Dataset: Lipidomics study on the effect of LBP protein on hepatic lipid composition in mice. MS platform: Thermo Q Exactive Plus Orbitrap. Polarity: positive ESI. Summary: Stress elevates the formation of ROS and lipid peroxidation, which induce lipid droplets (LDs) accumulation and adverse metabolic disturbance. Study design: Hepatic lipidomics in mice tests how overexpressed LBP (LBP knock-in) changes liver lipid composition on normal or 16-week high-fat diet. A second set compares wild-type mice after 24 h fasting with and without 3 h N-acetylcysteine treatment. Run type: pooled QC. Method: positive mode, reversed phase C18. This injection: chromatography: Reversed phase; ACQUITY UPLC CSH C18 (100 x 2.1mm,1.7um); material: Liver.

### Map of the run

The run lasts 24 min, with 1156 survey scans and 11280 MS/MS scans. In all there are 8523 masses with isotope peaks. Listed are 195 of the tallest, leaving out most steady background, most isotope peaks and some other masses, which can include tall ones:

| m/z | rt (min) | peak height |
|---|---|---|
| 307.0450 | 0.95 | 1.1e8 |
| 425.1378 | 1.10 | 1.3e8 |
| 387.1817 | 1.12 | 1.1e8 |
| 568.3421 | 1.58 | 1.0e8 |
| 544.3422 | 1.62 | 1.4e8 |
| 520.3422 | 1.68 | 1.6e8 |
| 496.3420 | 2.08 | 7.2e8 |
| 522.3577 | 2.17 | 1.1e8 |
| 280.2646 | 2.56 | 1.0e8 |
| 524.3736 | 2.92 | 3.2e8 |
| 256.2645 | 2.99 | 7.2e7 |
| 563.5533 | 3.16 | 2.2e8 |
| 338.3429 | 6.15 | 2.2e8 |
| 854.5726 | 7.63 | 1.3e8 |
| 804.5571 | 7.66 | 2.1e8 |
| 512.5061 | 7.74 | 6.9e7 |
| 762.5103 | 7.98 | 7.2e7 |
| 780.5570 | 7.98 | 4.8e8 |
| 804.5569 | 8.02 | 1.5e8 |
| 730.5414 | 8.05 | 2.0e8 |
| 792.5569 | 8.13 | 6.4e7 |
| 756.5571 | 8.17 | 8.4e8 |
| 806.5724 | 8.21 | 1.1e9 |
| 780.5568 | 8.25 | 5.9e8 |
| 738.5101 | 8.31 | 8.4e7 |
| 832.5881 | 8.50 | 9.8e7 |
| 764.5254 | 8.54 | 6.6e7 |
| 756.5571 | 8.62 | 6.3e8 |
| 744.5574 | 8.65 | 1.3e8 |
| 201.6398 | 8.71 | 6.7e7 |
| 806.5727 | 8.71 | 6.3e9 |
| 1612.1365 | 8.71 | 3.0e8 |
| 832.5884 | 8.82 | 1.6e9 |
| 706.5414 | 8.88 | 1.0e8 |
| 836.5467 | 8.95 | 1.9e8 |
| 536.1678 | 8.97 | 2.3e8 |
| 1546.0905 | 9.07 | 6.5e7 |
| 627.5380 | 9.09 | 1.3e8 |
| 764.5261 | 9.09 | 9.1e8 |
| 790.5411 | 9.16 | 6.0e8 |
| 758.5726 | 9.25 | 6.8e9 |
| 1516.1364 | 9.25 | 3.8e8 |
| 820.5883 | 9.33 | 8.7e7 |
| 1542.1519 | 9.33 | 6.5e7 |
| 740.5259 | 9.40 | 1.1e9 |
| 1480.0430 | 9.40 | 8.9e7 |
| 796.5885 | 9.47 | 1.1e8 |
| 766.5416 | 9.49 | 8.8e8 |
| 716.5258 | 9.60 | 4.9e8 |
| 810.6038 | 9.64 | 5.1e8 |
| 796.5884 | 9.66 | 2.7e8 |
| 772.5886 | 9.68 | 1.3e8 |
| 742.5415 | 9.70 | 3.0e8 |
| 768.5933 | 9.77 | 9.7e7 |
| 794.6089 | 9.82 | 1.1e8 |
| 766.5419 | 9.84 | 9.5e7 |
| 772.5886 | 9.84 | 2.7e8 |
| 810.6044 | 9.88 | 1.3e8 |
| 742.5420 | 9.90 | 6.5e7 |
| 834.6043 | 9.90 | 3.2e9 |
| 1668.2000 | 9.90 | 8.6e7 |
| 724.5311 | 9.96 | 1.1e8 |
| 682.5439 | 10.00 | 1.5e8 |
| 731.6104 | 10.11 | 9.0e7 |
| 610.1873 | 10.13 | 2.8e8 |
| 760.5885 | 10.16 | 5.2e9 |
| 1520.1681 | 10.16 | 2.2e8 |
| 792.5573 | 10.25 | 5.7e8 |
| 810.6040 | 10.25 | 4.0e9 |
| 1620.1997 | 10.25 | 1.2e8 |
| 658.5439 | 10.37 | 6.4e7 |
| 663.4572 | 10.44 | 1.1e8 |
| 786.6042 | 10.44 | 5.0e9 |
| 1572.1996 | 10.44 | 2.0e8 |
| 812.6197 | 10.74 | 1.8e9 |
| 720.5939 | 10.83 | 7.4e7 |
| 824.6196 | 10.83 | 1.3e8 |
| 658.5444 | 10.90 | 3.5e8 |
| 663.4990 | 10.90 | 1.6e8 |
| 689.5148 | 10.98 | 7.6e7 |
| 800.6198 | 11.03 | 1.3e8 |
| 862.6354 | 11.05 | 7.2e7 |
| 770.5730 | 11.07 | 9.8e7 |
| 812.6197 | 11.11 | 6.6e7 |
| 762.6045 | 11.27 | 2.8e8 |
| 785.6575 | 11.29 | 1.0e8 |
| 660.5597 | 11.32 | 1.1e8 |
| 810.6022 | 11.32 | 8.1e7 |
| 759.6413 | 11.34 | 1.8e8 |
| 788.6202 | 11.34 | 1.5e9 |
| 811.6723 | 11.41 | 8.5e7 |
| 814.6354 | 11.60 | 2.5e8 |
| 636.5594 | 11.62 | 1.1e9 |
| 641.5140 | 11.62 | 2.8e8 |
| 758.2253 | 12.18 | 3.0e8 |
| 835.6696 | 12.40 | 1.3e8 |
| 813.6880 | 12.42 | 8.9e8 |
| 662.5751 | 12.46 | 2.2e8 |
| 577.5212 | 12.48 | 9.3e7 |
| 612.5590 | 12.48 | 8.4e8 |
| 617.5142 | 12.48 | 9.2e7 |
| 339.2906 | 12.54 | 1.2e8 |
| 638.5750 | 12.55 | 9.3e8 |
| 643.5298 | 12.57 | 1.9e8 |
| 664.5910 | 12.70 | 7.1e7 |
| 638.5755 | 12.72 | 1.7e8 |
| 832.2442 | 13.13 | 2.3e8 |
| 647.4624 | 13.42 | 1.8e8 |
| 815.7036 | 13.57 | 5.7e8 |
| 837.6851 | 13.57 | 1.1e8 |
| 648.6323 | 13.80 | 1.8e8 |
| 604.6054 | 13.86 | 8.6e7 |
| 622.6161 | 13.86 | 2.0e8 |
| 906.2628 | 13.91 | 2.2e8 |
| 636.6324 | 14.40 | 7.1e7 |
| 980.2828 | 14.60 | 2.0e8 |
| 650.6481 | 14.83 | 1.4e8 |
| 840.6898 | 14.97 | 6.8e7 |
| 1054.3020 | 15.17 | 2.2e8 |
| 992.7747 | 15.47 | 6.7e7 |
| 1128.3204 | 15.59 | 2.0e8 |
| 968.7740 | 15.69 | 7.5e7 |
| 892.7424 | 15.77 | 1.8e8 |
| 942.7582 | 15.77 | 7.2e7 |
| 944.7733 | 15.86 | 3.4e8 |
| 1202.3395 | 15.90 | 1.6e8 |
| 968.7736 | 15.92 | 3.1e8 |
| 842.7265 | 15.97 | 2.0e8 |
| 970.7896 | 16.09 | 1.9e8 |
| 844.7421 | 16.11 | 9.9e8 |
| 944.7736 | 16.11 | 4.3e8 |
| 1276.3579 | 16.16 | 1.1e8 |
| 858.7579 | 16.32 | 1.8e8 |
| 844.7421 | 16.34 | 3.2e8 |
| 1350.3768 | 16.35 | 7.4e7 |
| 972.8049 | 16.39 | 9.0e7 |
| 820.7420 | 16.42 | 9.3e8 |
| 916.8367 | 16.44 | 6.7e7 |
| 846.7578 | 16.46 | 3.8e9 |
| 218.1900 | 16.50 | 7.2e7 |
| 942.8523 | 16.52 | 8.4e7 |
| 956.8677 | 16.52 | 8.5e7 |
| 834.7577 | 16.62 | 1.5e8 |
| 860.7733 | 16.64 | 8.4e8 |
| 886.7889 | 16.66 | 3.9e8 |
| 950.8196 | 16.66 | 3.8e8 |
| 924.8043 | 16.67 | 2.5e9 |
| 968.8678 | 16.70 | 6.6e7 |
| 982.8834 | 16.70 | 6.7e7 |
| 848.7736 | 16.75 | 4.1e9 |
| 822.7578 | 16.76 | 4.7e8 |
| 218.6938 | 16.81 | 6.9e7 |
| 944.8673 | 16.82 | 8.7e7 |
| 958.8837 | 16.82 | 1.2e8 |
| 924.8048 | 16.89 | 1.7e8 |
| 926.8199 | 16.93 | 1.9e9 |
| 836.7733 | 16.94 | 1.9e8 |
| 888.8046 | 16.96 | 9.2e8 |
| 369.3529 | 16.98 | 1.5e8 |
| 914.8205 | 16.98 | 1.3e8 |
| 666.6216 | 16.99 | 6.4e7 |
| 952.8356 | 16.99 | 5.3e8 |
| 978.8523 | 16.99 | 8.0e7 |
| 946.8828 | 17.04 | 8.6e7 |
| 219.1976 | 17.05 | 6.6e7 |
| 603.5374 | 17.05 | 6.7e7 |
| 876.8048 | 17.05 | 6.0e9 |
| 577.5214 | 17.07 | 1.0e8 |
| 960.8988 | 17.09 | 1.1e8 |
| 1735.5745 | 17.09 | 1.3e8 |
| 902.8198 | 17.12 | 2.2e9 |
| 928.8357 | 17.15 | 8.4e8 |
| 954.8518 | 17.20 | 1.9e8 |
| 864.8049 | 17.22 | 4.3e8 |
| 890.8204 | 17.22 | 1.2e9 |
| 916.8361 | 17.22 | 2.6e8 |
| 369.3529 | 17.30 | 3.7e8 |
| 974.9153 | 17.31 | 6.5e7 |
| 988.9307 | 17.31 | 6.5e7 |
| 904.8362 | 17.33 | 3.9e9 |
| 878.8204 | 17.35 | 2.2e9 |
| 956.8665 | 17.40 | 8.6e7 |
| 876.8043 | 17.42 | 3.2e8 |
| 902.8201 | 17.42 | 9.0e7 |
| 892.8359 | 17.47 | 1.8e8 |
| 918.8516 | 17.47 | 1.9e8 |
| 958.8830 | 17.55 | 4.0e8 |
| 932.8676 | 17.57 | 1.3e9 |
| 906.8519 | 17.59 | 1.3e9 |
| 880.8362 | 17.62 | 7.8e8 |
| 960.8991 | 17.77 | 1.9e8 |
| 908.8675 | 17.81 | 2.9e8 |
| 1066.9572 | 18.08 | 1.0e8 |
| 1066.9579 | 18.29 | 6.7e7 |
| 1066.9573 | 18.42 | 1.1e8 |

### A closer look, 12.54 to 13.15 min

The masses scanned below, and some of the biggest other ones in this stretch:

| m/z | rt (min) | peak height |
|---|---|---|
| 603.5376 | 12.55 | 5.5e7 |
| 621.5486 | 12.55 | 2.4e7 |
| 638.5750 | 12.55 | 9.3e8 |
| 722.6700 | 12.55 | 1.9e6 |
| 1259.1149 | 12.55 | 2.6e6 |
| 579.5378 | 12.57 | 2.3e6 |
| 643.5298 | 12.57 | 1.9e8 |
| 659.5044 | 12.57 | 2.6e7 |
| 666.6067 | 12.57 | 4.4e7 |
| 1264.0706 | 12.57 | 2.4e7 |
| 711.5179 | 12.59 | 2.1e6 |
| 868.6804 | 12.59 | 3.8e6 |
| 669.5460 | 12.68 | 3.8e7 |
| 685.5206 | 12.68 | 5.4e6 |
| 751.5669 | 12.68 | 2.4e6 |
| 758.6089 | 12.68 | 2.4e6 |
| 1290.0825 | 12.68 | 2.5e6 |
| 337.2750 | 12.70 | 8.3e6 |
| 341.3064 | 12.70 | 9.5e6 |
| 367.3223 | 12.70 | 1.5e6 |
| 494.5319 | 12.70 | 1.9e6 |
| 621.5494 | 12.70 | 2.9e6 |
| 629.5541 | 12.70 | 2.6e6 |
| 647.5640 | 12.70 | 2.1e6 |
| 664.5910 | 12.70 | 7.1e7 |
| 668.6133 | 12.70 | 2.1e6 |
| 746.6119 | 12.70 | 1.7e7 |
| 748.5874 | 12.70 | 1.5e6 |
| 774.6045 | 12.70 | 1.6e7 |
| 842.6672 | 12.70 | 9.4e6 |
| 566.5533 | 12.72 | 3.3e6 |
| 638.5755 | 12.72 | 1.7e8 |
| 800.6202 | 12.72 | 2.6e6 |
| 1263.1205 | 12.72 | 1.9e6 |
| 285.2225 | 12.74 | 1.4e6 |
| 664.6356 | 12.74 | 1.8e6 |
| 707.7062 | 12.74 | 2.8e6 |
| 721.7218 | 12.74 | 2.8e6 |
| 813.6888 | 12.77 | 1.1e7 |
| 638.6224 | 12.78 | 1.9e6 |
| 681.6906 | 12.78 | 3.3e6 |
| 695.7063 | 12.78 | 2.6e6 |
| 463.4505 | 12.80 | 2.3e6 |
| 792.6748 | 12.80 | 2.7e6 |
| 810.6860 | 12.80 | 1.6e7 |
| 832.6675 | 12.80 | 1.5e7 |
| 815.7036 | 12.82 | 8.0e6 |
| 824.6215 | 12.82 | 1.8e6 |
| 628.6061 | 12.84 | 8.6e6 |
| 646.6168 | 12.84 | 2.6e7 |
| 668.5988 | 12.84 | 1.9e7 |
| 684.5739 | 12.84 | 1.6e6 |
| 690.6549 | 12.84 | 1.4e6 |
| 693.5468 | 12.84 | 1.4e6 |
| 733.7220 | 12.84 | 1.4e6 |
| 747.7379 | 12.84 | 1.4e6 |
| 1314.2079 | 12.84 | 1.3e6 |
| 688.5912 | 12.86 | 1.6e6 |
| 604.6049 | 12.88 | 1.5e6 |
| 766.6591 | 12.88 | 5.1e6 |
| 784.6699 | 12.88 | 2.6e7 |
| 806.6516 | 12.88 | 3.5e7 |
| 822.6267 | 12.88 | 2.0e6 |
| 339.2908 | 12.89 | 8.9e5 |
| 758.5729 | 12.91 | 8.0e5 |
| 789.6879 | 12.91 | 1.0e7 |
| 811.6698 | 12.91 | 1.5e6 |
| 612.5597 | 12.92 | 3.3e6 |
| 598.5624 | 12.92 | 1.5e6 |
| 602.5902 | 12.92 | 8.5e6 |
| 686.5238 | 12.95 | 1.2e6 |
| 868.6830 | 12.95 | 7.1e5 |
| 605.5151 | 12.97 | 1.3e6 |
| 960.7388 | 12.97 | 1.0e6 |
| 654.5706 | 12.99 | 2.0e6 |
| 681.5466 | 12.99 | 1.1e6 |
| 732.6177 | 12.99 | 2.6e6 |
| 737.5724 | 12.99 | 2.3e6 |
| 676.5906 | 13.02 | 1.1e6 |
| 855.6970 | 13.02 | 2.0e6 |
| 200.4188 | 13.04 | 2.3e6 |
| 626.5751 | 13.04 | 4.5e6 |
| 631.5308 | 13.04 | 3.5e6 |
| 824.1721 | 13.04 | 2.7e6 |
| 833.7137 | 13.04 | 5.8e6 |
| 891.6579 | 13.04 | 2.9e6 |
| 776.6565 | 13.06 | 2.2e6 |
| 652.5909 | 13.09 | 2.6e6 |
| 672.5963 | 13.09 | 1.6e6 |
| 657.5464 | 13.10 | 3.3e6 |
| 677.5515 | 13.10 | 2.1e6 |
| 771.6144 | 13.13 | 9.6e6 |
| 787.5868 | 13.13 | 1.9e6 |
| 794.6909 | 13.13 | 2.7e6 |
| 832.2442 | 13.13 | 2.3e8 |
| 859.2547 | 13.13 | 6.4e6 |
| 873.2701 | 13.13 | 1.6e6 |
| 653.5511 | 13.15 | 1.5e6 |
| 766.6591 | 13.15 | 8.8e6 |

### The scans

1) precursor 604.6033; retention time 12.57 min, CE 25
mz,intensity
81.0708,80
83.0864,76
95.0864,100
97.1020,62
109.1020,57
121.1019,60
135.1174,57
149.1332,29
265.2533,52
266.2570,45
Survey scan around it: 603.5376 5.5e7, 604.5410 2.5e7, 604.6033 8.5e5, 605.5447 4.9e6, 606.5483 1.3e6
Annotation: Probably Cer 40:1;O2, C40H79NO3, as [M+H-H2O]+. A better scan would help confirm this. Confidence 0.72. The spectrum may be mixed.
Peaks:
81.0708 C6H9+
83.0864 C6H11+
95.0864 C7H11+
97.1020 C7H13+
109.1020 C8H13+
135.1174 C10H15+
149.1332 C11H17+

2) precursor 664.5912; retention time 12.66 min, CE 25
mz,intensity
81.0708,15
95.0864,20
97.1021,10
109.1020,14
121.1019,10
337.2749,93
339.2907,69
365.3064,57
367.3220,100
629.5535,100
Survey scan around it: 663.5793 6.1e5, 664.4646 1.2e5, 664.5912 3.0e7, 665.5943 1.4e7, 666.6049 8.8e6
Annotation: Level 3: DG 38:3 | C41H74O5 | [M+NH4]+.
Peaks:
81.0708 C6H9+
95.0864 C7H11+
97.1021 C7H13+
109.1020 C8H13+
629.5535 C41H73O4+ (H2O + NH3 lost)

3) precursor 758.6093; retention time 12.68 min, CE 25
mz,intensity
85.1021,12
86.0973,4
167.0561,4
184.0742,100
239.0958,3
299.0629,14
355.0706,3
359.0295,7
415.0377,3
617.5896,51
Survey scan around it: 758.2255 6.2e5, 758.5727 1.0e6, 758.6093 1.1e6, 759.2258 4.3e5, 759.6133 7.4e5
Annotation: Composition C43H85NO7P+; not identified further. Confidence 0.99.
Peaks:
85.1021 C6H13+
86.0973 C5H12N+
184.0742 C5H15NO4P+
617.5896 C41H77O3+

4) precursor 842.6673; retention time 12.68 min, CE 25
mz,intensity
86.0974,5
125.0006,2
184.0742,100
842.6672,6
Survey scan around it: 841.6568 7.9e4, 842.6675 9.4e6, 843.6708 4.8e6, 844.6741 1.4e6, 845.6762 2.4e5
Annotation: Likely formula C48H92NO8P ([M+H]+, ion C48H93NO8P+). Confidence 1.00.
Peaks:
86.0974 C5H12N+
184.0742 C5H15NO4P+
842.6672 C48H93NO8P+ (precursor)

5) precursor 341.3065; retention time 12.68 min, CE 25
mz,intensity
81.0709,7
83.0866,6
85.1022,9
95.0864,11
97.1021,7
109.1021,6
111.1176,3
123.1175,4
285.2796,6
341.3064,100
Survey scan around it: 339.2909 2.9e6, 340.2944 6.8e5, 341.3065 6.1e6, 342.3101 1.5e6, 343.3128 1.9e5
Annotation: Composition C21H41O3+; not identified further. Confidence 1.00. Class: Glycerolipids. Possibly formed in the source.
Peaks:
81.0709 C6H9+
83.0866 C6H11+
85.1022 C6H13+
95.0864 C7H11+
97.1021 C7H13+
109.1021 C8H13+
111.1176 C8H15+
123.1175 C9H15+
341.3064 C21H41O3+ (precursor)

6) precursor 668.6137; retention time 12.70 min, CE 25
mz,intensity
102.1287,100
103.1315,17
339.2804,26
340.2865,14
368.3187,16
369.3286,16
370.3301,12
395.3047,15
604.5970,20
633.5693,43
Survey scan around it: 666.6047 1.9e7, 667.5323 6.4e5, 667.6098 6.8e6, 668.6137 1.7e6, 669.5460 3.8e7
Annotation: Ion formula probably C41H80NO5+. What was isolated is the M+2 isotope of that ion. Confidence 0.53.

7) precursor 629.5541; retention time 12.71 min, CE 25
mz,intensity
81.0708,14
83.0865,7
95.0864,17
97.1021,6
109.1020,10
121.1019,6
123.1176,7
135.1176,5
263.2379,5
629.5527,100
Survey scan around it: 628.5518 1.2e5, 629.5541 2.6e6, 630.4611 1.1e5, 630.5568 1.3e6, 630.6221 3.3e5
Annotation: Ion formula probably C41H73O4+.
Peaks:
81.0708 C6H9+
83.0865 C6H11+
95.0864 C7H11+
97.1021 C7H13+
109.1020 C8H13+
123.1176 C9H15+
135.1176 C10H15+
629.5527 C41H73O4+ (precursor)

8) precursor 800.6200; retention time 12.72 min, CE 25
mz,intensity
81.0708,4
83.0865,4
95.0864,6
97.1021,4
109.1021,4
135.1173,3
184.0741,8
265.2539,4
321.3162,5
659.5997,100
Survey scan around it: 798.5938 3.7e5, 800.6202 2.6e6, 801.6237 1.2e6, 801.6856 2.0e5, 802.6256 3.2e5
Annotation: Composition C45H87NO8P+; not identified further.

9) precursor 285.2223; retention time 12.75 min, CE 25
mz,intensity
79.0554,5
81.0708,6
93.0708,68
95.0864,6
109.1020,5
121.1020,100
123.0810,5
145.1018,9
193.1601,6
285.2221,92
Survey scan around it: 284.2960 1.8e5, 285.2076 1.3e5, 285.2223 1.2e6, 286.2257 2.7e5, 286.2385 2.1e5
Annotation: Composition C20H29O+; not identified further. Confidence 0.99.
Peaks:
79.0554 C6H7+
81.0708 C6H9+
93.0708 C7H9+
95.0864 C7H11+
109.1020 C8H13+
123.0810 C8H11O+
145.1018 C11H13+
193.1601 C13H21O+ (C7H8 lost)
285.2221 C20H29O+ (precursor)

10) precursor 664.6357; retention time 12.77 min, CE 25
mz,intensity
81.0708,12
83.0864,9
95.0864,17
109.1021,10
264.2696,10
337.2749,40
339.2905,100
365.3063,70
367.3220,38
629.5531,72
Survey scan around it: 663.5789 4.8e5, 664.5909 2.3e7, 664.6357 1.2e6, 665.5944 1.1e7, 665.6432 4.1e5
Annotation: Low-mass fragments fit 109.1021 C8H13+, 95.0864 C7H11+, 83.0864 C6H11+, 81.0708 C6H9+. No confident formula. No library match. The spectrum may be mixed.

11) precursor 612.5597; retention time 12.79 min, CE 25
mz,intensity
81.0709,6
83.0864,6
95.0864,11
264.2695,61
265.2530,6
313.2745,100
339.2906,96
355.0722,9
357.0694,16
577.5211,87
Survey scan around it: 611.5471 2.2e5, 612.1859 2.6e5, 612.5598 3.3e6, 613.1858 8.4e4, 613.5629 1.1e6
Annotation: DG 16:0_18:1, C37H70O5, [M+NH4]+; diacylglycerol by its class-specific fragments.
Peaks:
81.0709 C6H9+
83.0864 C6H11+
95.0864 C7H11+

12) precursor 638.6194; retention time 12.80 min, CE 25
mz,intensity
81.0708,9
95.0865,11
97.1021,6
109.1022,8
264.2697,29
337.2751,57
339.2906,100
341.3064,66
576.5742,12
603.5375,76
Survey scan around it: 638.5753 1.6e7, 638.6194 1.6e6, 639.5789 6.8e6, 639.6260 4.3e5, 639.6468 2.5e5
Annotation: Low-mass fragments fit 109.1022 C8H13+, 97.1021 C7H13+, 95.0865 C7H11+, 81.0708 C6H9+. No confident formula. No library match. The spectrum may be mixed.

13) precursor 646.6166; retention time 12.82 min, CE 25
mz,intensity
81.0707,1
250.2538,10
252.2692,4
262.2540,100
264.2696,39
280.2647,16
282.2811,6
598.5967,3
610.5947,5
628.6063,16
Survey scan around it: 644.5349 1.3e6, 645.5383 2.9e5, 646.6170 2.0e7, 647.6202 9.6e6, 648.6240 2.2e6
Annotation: Level 3: Cer 42:3;O2 | C42H79NO3 | [M+H]+.
Peaks:
262.2540 C18H32N+
280.2647 C18H34NO+
282.2811 C18H36NO+
610.5947 C42H76NO+ (2 H2O lost)
628.6063 C42H78NO2+ (H2O lost)

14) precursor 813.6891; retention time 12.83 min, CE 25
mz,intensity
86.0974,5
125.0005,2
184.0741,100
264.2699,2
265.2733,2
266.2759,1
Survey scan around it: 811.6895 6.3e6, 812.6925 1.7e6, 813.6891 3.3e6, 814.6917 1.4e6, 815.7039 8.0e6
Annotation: sphingomyelin; SM 42:2;O2; C47H93N2O6P; [M+H]+.
Peaks:
86.0974 C5H12N+
184.0741 C5H15NO4P+

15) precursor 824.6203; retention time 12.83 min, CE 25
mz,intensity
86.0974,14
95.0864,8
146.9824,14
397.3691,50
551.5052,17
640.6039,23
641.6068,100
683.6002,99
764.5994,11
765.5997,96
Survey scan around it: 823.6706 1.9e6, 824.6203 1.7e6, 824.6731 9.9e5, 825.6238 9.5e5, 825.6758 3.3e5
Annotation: Likely formula C47H86NO8P ([M+H]+, ion C47H87NO8P+). Confidence 0.94.
Peaks:
86.0974 C5H12N+
95.0864 C7H11+
641.6068 C40H82O3P+
683.6002 C45H79O4+
764.5994 C45H83NO6P+ (C2H4O2 lost)

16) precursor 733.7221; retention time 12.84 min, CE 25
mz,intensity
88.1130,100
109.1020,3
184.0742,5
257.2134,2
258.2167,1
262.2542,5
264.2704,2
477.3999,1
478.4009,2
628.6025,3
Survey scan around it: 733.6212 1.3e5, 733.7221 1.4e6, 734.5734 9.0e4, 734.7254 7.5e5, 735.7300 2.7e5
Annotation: Ranked ion formulas (unconfirmed): C47H93N2O3+ 0.55. The first would be C47H92N2O3 as [M+H]+. Assuming C47H93N2O3+: peaks explained: 262.2542 C18H32N+, 88.1130 C5H14N+. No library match.

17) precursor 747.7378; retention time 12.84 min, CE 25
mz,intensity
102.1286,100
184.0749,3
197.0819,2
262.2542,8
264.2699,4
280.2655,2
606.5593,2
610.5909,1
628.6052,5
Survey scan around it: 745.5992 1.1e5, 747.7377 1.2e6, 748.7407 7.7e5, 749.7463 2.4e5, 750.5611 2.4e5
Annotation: Ranked ion formulas (unconfirmed): C48H95N2O3+ 0.73. The first would be C48H94N2O3 as [M+H]+. Assuming C48H95N2O3+: fragments: 264.2699 C18H34N+, 262.2542 C18H32N+, 102.1286 C6H16N+. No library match.

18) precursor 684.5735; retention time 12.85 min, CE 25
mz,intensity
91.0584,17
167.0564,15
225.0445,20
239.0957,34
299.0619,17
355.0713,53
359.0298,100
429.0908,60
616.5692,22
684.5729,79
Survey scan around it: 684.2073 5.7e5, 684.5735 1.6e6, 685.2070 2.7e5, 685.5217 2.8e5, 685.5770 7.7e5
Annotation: Comes out with scan 13, and the two masses fit one molecule, C42H79NO3, as [M+H]+ there and [M+K]+ here. Without that clue: Likely siloxane background ion. Confidence 0.95.

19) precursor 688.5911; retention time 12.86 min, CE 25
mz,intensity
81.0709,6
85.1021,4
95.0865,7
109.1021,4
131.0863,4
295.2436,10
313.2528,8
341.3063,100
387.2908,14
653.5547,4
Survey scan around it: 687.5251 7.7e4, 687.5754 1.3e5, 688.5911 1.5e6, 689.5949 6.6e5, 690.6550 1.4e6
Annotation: diacylglycerol; DG 18:0_22:5; C43H74O5; [M+NH4]+.
Peaks:
81.0709 C6H9+
95.0865 C7H11+
109.1021 C8H13+
295.2436 C22H31+
653.5547 C43H73O4+ (H2O + NH3 lost)

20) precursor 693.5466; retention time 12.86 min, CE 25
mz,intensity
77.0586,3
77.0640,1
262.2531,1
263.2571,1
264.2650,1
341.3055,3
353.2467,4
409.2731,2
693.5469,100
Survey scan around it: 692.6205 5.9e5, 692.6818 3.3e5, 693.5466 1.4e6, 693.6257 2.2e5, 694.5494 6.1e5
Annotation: Composition C43H74NaO5+; not identified further. This ion alone may not settle the call.

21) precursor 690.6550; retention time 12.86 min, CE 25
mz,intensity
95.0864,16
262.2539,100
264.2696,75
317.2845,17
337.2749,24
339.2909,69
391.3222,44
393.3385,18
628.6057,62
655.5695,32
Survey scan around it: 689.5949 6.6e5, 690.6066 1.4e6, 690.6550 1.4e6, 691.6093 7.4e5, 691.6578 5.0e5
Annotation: Low-mass fragments fit 95.0864 C7H11+. No confident formula. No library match.

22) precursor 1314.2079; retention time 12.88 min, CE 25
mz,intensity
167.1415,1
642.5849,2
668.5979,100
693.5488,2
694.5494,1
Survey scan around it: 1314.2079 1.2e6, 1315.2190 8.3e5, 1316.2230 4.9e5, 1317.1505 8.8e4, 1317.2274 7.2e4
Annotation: Elutes with scan 13, and the two masses fit one molecule, C42H79NO3, as [M+H]+ there and [2M+Na]+ here. The ion is then C84H158N2NaO6+.

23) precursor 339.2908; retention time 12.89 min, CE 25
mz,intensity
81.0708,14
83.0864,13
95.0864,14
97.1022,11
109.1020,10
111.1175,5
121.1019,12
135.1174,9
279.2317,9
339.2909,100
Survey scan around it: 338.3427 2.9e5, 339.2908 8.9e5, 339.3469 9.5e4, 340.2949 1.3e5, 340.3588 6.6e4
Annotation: Composition C21H39O3+; not identified further. Possibly formed in the source. Confidence 1.00.
Peaks:
81.0708 C6H9+
83.0864 C6H11+
95.0864 C7H11+
97.1022 C7H13+
109.1020 C8H13+
111.1175 C8H15+
135.1174 C10H15+
339.2909 C21H39O3+ (precursor)

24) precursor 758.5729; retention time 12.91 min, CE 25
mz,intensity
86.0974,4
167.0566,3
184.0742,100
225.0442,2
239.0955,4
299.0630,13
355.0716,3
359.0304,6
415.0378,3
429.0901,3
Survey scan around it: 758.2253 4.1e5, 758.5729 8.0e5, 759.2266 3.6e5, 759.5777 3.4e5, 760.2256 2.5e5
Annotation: [M+H]+ of PC 34:2, C42H80NO8P (rule-based lipid annotation).
Peaks:
184.0742 C5H15NO4P+

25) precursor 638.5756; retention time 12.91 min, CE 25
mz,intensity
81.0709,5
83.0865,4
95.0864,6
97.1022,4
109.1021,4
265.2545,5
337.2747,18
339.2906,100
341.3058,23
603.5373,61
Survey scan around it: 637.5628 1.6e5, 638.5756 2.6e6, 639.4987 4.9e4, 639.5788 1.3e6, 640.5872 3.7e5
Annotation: Fragments are those of a diacylglycerol. Mass fits DG 18:1_18:1, C39H72O5, as [M+NH4]+.
Peaks:
81.0709 C6H9+
95.0864 C7H11+
109.1021 C8H13+
265.2545 C18H33O+
603.5373 C39H71O4+ (H2O + NH3 lost)

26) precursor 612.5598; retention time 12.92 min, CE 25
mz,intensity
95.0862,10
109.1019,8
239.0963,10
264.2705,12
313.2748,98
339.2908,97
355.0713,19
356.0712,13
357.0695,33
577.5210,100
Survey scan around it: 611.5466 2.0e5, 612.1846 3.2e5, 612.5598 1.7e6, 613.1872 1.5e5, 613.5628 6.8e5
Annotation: Level 3: DG 16:0_18:1 | C37H70O5 | [M+NH4]+.
Peaks:
95.0862 C7H11+
109.1019 C8H13+
264.2705 C18H34N+
339.2908 C21H39O3+

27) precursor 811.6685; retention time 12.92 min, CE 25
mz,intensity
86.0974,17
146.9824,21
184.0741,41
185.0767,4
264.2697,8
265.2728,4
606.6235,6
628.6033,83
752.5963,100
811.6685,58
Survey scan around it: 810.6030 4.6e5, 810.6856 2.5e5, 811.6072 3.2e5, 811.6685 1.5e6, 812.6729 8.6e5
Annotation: Probably SM 40:0;O2, C45H93N2O6P, as [M+Na]+. Confidence 0.75.
Peaks:
86.0974 C5H12N+
146.9824 C2H5NaO4P+
264.2697 C18H34N+
606.6235 C40H80NO2+
628.6033 C40H79NNaO2+
752.5963 C42H84NNaO6P+ (C3H9N lost)
811.6685 C45H93N2NaO6P+ (precursor)

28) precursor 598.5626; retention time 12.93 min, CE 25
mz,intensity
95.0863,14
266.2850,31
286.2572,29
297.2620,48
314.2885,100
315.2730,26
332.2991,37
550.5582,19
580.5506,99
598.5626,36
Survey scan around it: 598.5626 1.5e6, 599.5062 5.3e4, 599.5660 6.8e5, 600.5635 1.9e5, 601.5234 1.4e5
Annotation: Low-mass fragments fit 95.0863 C7H11+. No confident formula. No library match.

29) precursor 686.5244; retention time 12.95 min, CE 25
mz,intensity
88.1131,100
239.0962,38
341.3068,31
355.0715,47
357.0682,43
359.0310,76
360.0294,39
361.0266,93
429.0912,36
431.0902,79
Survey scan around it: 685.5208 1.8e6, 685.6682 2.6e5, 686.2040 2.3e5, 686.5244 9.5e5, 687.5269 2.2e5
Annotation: Low-mass fragments fit 88.1131 C5H14N+. No confident formula. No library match.

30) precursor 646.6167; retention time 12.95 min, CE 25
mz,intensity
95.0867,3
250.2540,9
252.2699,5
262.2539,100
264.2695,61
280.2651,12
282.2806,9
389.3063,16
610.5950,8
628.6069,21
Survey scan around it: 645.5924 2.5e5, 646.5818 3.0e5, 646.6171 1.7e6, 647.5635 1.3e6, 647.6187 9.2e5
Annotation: Lipid: Cer 42:3;O2 (C42H79NO3, [M+H]+).
Peaks:
250.2540 C17H32N+
252.2699 C17H34N+
280.2651 C18H34NO+
282.2806 C18H36NO+
610.5950 C42H76NO+ (2 H2O lost)
628.6069 C42H78NO2+ (H2O lost)

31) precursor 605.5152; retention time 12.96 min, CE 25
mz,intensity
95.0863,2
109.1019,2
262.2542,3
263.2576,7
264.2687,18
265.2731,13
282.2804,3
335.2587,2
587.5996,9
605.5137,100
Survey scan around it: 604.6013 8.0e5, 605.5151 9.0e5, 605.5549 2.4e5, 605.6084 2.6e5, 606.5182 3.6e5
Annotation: Low-mass fragments fit 109.1019 C8H13+, 95.0863 C7H11+. No confident formula. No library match.

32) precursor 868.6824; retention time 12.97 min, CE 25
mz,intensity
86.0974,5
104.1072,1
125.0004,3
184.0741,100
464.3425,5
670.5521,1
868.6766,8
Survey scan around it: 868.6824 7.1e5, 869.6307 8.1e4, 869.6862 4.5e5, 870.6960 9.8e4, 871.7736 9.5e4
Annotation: Fragments are those of a phosphatidylcholine. Mass fits PC 42:3, C50H94NO8P, as [M+H]+.
Peaks:
86.0974 C5H12N+
184.0741 C5H15NO4P+
464.3425 C27H46NO5+
868.6766 C50H95NO8P+ (precursor)

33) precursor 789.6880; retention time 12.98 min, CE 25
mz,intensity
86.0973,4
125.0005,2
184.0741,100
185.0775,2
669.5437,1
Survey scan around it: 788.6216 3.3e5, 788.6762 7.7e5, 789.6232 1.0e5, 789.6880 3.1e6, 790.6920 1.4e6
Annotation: Appears at about the same time as scan 27, and the two masses fit one molecule, C45H93N2O6P, as [M+Na]+ there and [M+H]+ here. SM 40:0;O2, C45H93N2O6P, [M+H]+; sphingomyelin by its class-specific fragments. Sum composition; the individual chains are not resolved.
Peaks:
184.0741 C5H15NO4P+

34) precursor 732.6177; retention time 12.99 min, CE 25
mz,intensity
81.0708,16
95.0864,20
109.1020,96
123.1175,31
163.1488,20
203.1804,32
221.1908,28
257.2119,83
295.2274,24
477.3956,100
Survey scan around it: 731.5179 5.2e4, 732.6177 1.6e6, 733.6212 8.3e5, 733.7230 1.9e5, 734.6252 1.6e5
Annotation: Level 3: TG 42:4 | C45H78O6 | [M+NH4]+.
Peaks:
81.0708 C6H9+
95.0864 C7H11+
109.1020 C8H13+
123.1175 C9H15+
163.1488 C12H19+
203.1804 C15H23+

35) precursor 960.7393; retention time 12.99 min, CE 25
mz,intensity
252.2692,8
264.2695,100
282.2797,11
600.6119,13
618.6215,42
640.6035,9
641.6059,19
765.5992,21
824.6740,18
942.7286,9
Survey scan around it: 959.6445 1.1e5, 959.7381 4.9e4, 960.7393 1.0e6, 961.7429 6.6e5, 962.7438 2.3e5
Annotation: Composition C53H102NO13+; not identified further.

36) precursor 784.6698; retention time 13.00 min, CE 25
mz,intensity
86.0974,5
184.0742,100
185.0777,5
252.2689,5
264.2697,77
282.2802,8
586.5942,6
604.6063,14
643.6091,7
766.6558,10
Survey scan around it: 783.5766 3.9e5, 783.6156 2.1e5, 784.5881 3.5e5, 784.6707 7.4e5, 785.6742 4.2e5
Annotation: Lipid: HexCer 18:1;O2/22:0 (C46H89NO8, [M+H]+).
Peaks:
264.2697 C18H34N+
604.6063 C40H78NO2+
643.6091 C43H79O3+

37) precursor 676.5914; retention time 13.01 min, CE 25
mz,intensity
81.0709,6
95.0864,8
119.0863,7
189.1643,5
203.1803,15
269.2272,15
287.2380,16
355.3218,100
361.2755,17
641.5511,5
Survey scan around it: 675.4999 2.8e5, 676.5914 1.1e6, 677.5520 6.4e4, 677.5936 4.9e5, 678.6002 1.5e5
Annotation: Level 3: DG 19:0_20:4 | C42H74O5 | [M+NH4]+.
Peaks:
81.0709 C6H9+
95.0864 C7H11+
119.0863 C9H11+
203.1803 C15H23+
361.2755 C23H37O3+

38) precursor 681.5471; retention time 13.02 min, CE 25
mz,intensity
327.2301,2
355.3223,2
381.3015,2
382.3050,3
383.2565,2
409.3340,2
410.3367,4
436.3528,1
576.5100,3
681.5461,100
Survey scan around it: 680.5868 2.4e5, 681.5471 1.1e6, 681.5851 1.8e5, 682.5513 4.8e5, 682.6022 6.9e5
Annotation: Elutes with scan 37, and the two masses fit one molecule, C42H74O5, as [M+NH4]+ there and [M+Na]+ here. That would make the ion C42H74NaO5+.

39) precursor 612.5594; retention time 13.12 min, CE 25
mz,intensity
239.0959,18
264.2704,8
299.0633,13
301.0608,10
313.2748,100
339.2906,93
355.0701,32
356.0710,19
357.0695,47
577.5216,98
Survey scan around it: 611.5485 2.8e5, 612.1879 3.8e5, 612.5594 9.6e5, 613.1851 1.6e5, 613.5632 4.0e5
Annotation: The fragments point to diacylglycerol: DG 16:0_18:1, C37H70O5, [M+NH4]+.
Peaks:
264.2704 C18H34N+
577.5216 C37H69O4+ (H2O + NH3 lost)

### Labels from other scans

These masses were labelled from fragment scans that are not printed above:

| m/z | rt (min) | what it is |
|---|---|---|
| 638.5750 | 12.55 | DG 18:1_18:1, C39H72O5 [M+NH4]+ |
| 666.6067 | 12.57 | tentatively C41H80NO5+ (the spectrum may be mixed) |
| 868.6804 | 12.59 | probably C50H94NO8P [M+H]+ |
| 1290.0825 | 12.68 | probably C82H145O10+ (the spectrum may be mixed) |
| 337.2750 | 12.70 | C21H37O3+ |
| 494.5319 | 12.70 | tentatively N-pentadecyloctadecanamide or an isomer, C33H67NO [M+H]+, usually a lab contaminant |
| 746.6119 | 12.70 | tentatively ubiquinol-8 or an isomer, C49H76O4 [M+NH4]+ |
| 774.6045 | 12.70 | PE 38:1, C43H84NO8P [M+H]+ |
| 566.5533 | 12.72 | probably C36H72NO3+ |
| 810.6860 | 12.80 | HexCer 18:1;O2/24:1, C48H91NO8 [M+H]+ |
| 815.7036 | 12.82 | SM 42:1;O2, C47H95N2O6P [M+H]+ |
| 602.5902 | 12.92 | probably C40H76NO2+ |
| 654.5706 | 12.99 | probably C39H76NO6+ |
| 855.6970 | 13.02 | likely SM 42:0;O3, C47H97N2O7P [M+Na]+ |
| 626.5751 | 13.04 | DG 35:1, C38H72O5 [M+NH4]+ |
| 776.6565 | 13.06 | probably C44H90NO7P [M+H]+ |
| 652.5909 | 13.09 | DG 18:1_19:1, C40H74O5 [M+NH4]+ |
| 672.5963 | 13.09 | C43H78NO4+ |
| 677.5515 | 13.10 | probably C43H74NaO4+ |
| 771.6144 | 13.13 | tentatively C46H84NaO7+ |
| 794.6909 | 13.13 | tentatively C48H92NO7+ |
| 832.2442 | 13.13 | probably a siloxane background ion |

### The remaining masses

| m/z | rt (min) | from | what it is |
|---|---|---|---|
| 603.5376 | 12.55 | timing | probably [M+H-H2O]+ of the molecule that gives 638.5750 (DG 18:1_18:1) |
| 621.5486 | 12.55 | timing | probably [M+H]+ of the molecule that gives 638.5750 (DG 18:1_18:1) |
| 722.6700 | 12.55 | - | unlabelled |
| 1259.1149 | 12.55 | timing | probably [2M+NH4]+ of the molecule that gives 638.5750 (DG 18:1_18:1) |
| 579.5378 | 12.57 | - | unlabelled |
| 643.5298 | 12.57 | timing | probably [M+Na]+ of the molecule that gives 638.5750 (DG 18:1_18:1) |
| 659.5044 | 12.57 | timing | probably [M+K]+ of the molecule that gives 638.5750 (DG 18:1_18:1) |
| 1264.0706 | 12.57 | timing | probably [2M+Na]+ of the molecule that gives 638.5750 (DG 18:1_18:1) |
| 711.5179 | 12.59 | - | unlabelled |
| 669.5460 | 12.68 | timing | probably [M+Na]+ of the molecule that gives 664.5910 (DG 38:3) |
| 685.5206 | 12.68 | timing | probably [M+K]+ of the molecule that gives 664.5910 (DG 38:3) |
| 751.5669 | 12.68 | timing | probably [M+Na]+ of the molecule that gives 746.6119 (tentatively ubiquinol-8 or an isomer) |
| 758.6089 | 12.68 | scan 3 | C43H85NO7P+ |
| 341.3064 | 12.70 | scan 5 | C21H41O3+ |
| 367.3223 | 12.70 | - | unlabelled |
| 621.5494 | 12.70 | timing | probably [M+H]+ of the molecule that gives 638.5755 (DG 18:1_18:1) |
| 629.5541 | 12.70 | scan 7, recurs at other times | tentatively C41H73O4+ (perhaps background, or a peak's tail) |
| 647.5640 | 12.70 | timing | probably [M+H]+ of the molecule that gives 664.5910 (DG 38:3) |
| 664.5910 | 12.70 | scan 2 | DG 38:3, C41H74O5 [M+NH4]+ |
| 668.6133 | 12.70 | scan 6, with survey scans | probably an isotope peak of 666.6051 |
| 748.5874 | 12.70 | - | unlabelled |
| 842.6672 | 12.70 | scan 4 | probably C48H92NO8P [M+H]+ |
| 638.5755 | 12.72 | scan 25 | DG 18:1_18:1, C39H72O5 [M+NH4]+ |
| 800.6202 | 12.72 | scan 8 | probably C45H87NO8P+ |
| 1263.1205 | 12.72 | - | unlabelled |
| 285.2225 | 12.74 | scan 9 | C20H29O+ |
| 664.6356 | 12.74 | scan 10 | unlabelled |
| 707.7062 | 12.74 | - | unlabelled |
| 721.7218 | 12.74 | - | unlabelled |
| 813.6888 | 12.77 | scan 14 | SM 42:2;O2, C47H93N2O6P [M+H]+ |
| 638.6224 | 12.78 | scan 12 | unlabelled |
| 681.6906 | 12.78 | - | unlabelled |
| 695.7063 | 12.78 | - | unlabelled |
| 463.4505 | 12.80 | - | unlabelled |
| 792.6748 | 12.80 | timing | probably [M+H-H2O]+ of the molecule that gives 810.6860 (HexCer 18:1;O2/24:1) |
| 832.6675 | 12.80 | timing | probably [M+Na]+ of the molecule that gives 810.6860 (HexCer 18:1;O2/24:1) |
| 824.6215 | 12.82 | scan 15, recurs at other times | probably C47H86NO8P [M+H]+ (perhaps background, or a peak's tail) |
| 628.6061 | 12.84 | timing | probably [M+H-H2O]+ of the molecule that gives 646.6168 (Cer 42:3;O2) |
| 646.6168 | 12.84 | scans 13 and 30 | Cer 42:3;O2, C42H79NO3 [M+H]+ |
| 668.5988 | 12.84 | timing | probably [M+Na]+ of the molecule that gives 646.6168 (Cer 42:3;O2) |
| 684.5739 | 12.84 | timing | probably [M+K]+ of the molecule that gives 646.6168 (Cer 42:3;O2) |
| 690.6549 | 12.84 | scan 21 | unlabelled |
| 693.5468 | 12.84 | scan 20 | probably C43H74NaO5+ |
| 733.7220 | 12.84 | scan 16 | unlabelled |
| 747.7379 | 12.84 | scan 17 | unlabelled |
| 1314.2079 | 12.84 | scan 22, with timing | probably [2M+Na]+ of the molecule that gives 646.6168 (Cer 42:3;O2) |
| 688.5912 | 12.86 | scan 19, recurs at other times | DG 18:0_22:5, C43H74O5 [M+NH4]+ (perhaps background, or a peak's tail) |
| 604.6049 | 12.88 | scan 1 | likely Cer 40:1;O2, C40H79NO3 [M+H-H2O]+ (the spectrum may be mixed) |
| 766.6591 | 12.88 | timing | probably [M+H-H2O]+ of the molecule that gives 784.6699 (HexCer 18:1;O2/22:0) |
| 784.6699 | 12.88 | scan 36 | HexCer 18:1;O2/22:0, C46H89NO8 [M+H]+ |
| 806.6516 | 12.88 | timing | probably [M+Na]+ of the molecule that gives 784.6699 (HexCer 18:1;O2/22:0) |
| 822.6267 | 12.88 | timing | probably [M+K]+ of the molecule that gives 784.6699 (HexCer 18:1;O2/22:0) |
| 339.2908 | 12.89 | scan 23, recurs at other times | C21H39O3+ (perhaps background, or a peak's tail) |
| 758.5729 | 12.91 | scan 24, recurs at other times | PC 34:2, C42H80NO8P [M+H]+ (perhaps background, or a peak's tail) |
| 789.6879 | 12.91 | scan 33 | SM 40:0;O2, C45H93N2O6P [M+H]+ |
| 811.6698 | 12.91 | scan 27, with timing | probably [M+Na]+ of the molecule that gives 789.6879 (SM 40:0;O2) |
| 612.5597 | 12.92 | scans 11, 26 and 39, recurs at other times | DG 16:0_18:1, C37H70O5 [M+NH4]+ (perhaps background, or a peak's tail) |
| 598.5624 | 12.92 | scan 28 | unlabelled |
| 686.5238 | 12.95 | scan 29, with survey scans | probably an isotope peak of 685.5202 |
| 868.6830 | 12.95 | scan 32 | PC 42:3, C50H94NO8P [M+H]+ |
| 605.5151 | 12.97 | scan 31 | unlabelled |
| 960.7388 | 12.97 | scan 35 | probably C53H102NO13+ |
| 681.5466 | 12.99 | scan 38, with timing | probably [M+Na]+ of the molecule that gives 676.5906 (DG 19:0_20:4) |
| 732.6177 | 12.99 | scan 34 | TG 42:4, C45H78O6 [M+NH4]+ |
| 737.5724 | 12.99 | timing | probably [M+Na]+ of the molecule that gives 732.6177 (TG 42:4) |
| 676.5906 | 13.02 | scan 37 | DG 19:0_20:4, C42H74O5 [M+NH4]+ |
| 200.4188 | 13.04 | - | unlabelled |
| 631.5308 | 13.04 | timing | probably [M+Na]+ of the molecule that gives 626.5751 (DG 35:1) |
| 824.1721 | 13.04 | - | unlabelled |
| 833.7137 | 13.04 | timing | probably [M+H]+ of the molecule that gives 855.6970 (likely SM 42:0;O3) |
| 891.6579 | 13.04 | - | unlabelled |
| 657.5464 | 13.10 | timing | probably [M+Na]+ of the molecule that gives 652.5909 (DG 18:1_19:1) |
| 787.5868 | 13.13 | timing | probably [M+K]+ of the molecule that gives 771.6144 (tentatively C46H84O7) |
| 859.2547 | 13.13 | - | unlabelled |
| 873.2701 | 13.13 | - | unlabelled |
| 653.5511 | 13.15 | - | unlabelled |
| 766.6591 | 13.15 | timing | probably [M+NH4]+ of the molecule that gives 771.6144 (tentatively C46H84O7) |

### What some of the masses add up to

- At 12.55 min, 7 masses probably come from one molecule, DG 18:1_18:1 (C39H72O5): 638.5750 [M+NH4]+, 621.5486 [M+H]+, 643.5298 [M+Na]+, 659.5044 [M+K]+, 603.5376 [M+H-H2O]+, 1264.0706 [2M+Na]+ and 1259.1149 [2M+NH4]+.
- At 12.70 min, 4 masses probably come from one molecule, DG 38:3 (C41H74O5): 664.5910 [M+NH4]+, 647.5640 [M+H]+, 669.5460 [M+Na]+ and 685.5206 [M+K]+.
- At 12.70 min, 2 masses probably come from one molecule, tentatively ubiquinol-8 or an isomer (C49H76O4): 746.6119 [M+NH4]+ and 751.5669 [M+Na]+.
- At 12.72 min, 2 masses probably come from one molecule, DG 18:1_18:1 (C39H72O5): 638.5755 [M+NH4]+ and 621.5494 [M+H]+.
- At 12.80 min, 3 masses probably come from one molecule, HexCer 18:1;O2/24:1 (C48H91NO8): 810.6860 [M+H]+, 832.6675 [M+Na]+ and 792.6748 [M+H-H2O]+.
- At 12.84 min, 5 masses probably come from one molecule, Cer 42:3;O2 (C42H79NO3): 646.6168 [M+H]+, 668.5988 [M+Na]+, 684.5739 [M+K]+, 628.6061 [M+H-H2O]+ and 1314.2079 [2M+Na]+.
- At 12.88 min, 4 masses probably come from one molecule, HexCer 18:1;O2/22:0 (C46H89NO8): 784.6699 [M+H]+, 806.6516 [M+Na]+, 822.6267 [M+K]+ and 766.6591 [M+H-H2O]+.
- At 12.91 min, 2 masses probably come from one molecule, SM 40:0;O2 (C45H93N2O6P): 789.6879 [M+H]+ and 811.6698 [M+Na]+.
- At 12.99 min, 2 masses probably come from one molecule, TG 42:4 (C45H78O6): 732.6177 [M+NH4]+ and 737.5724 [M+Na]+.
- At 13.02 min, 2 masses probably come from one molecule, DG 19:0_20:4 (C42H74O5): 676.5906 [M+NH4]+ and 681.5466 [M+Na]+.
- At 13.02 min, 2 masses probably come from one molecule, likely SM 42:0;O3 (C47H97N2O7P): 855.6970 [M+Na]+ and 833.7137 [M+H]+.
- At 13.04 min, 2 masses probably come from one molecule, DG 35:1 (C38H72O5): 626.5751 [M+NH4]+ and 631.5308 [M+Na]+.
- At 13.09 min, 2 masses probably come from one molecule, DG 18:1_19:1 (C40H74O5): 652.5909 [M+NH4]+ and 657.5464 [M+Na]+.
- At 13.13 min, 3 masses probably come from one molecule, C46H84O7: 771.6144 [M+Na]+, 766.6591 [M+NH4]+ and 787.5868 [M+K]+.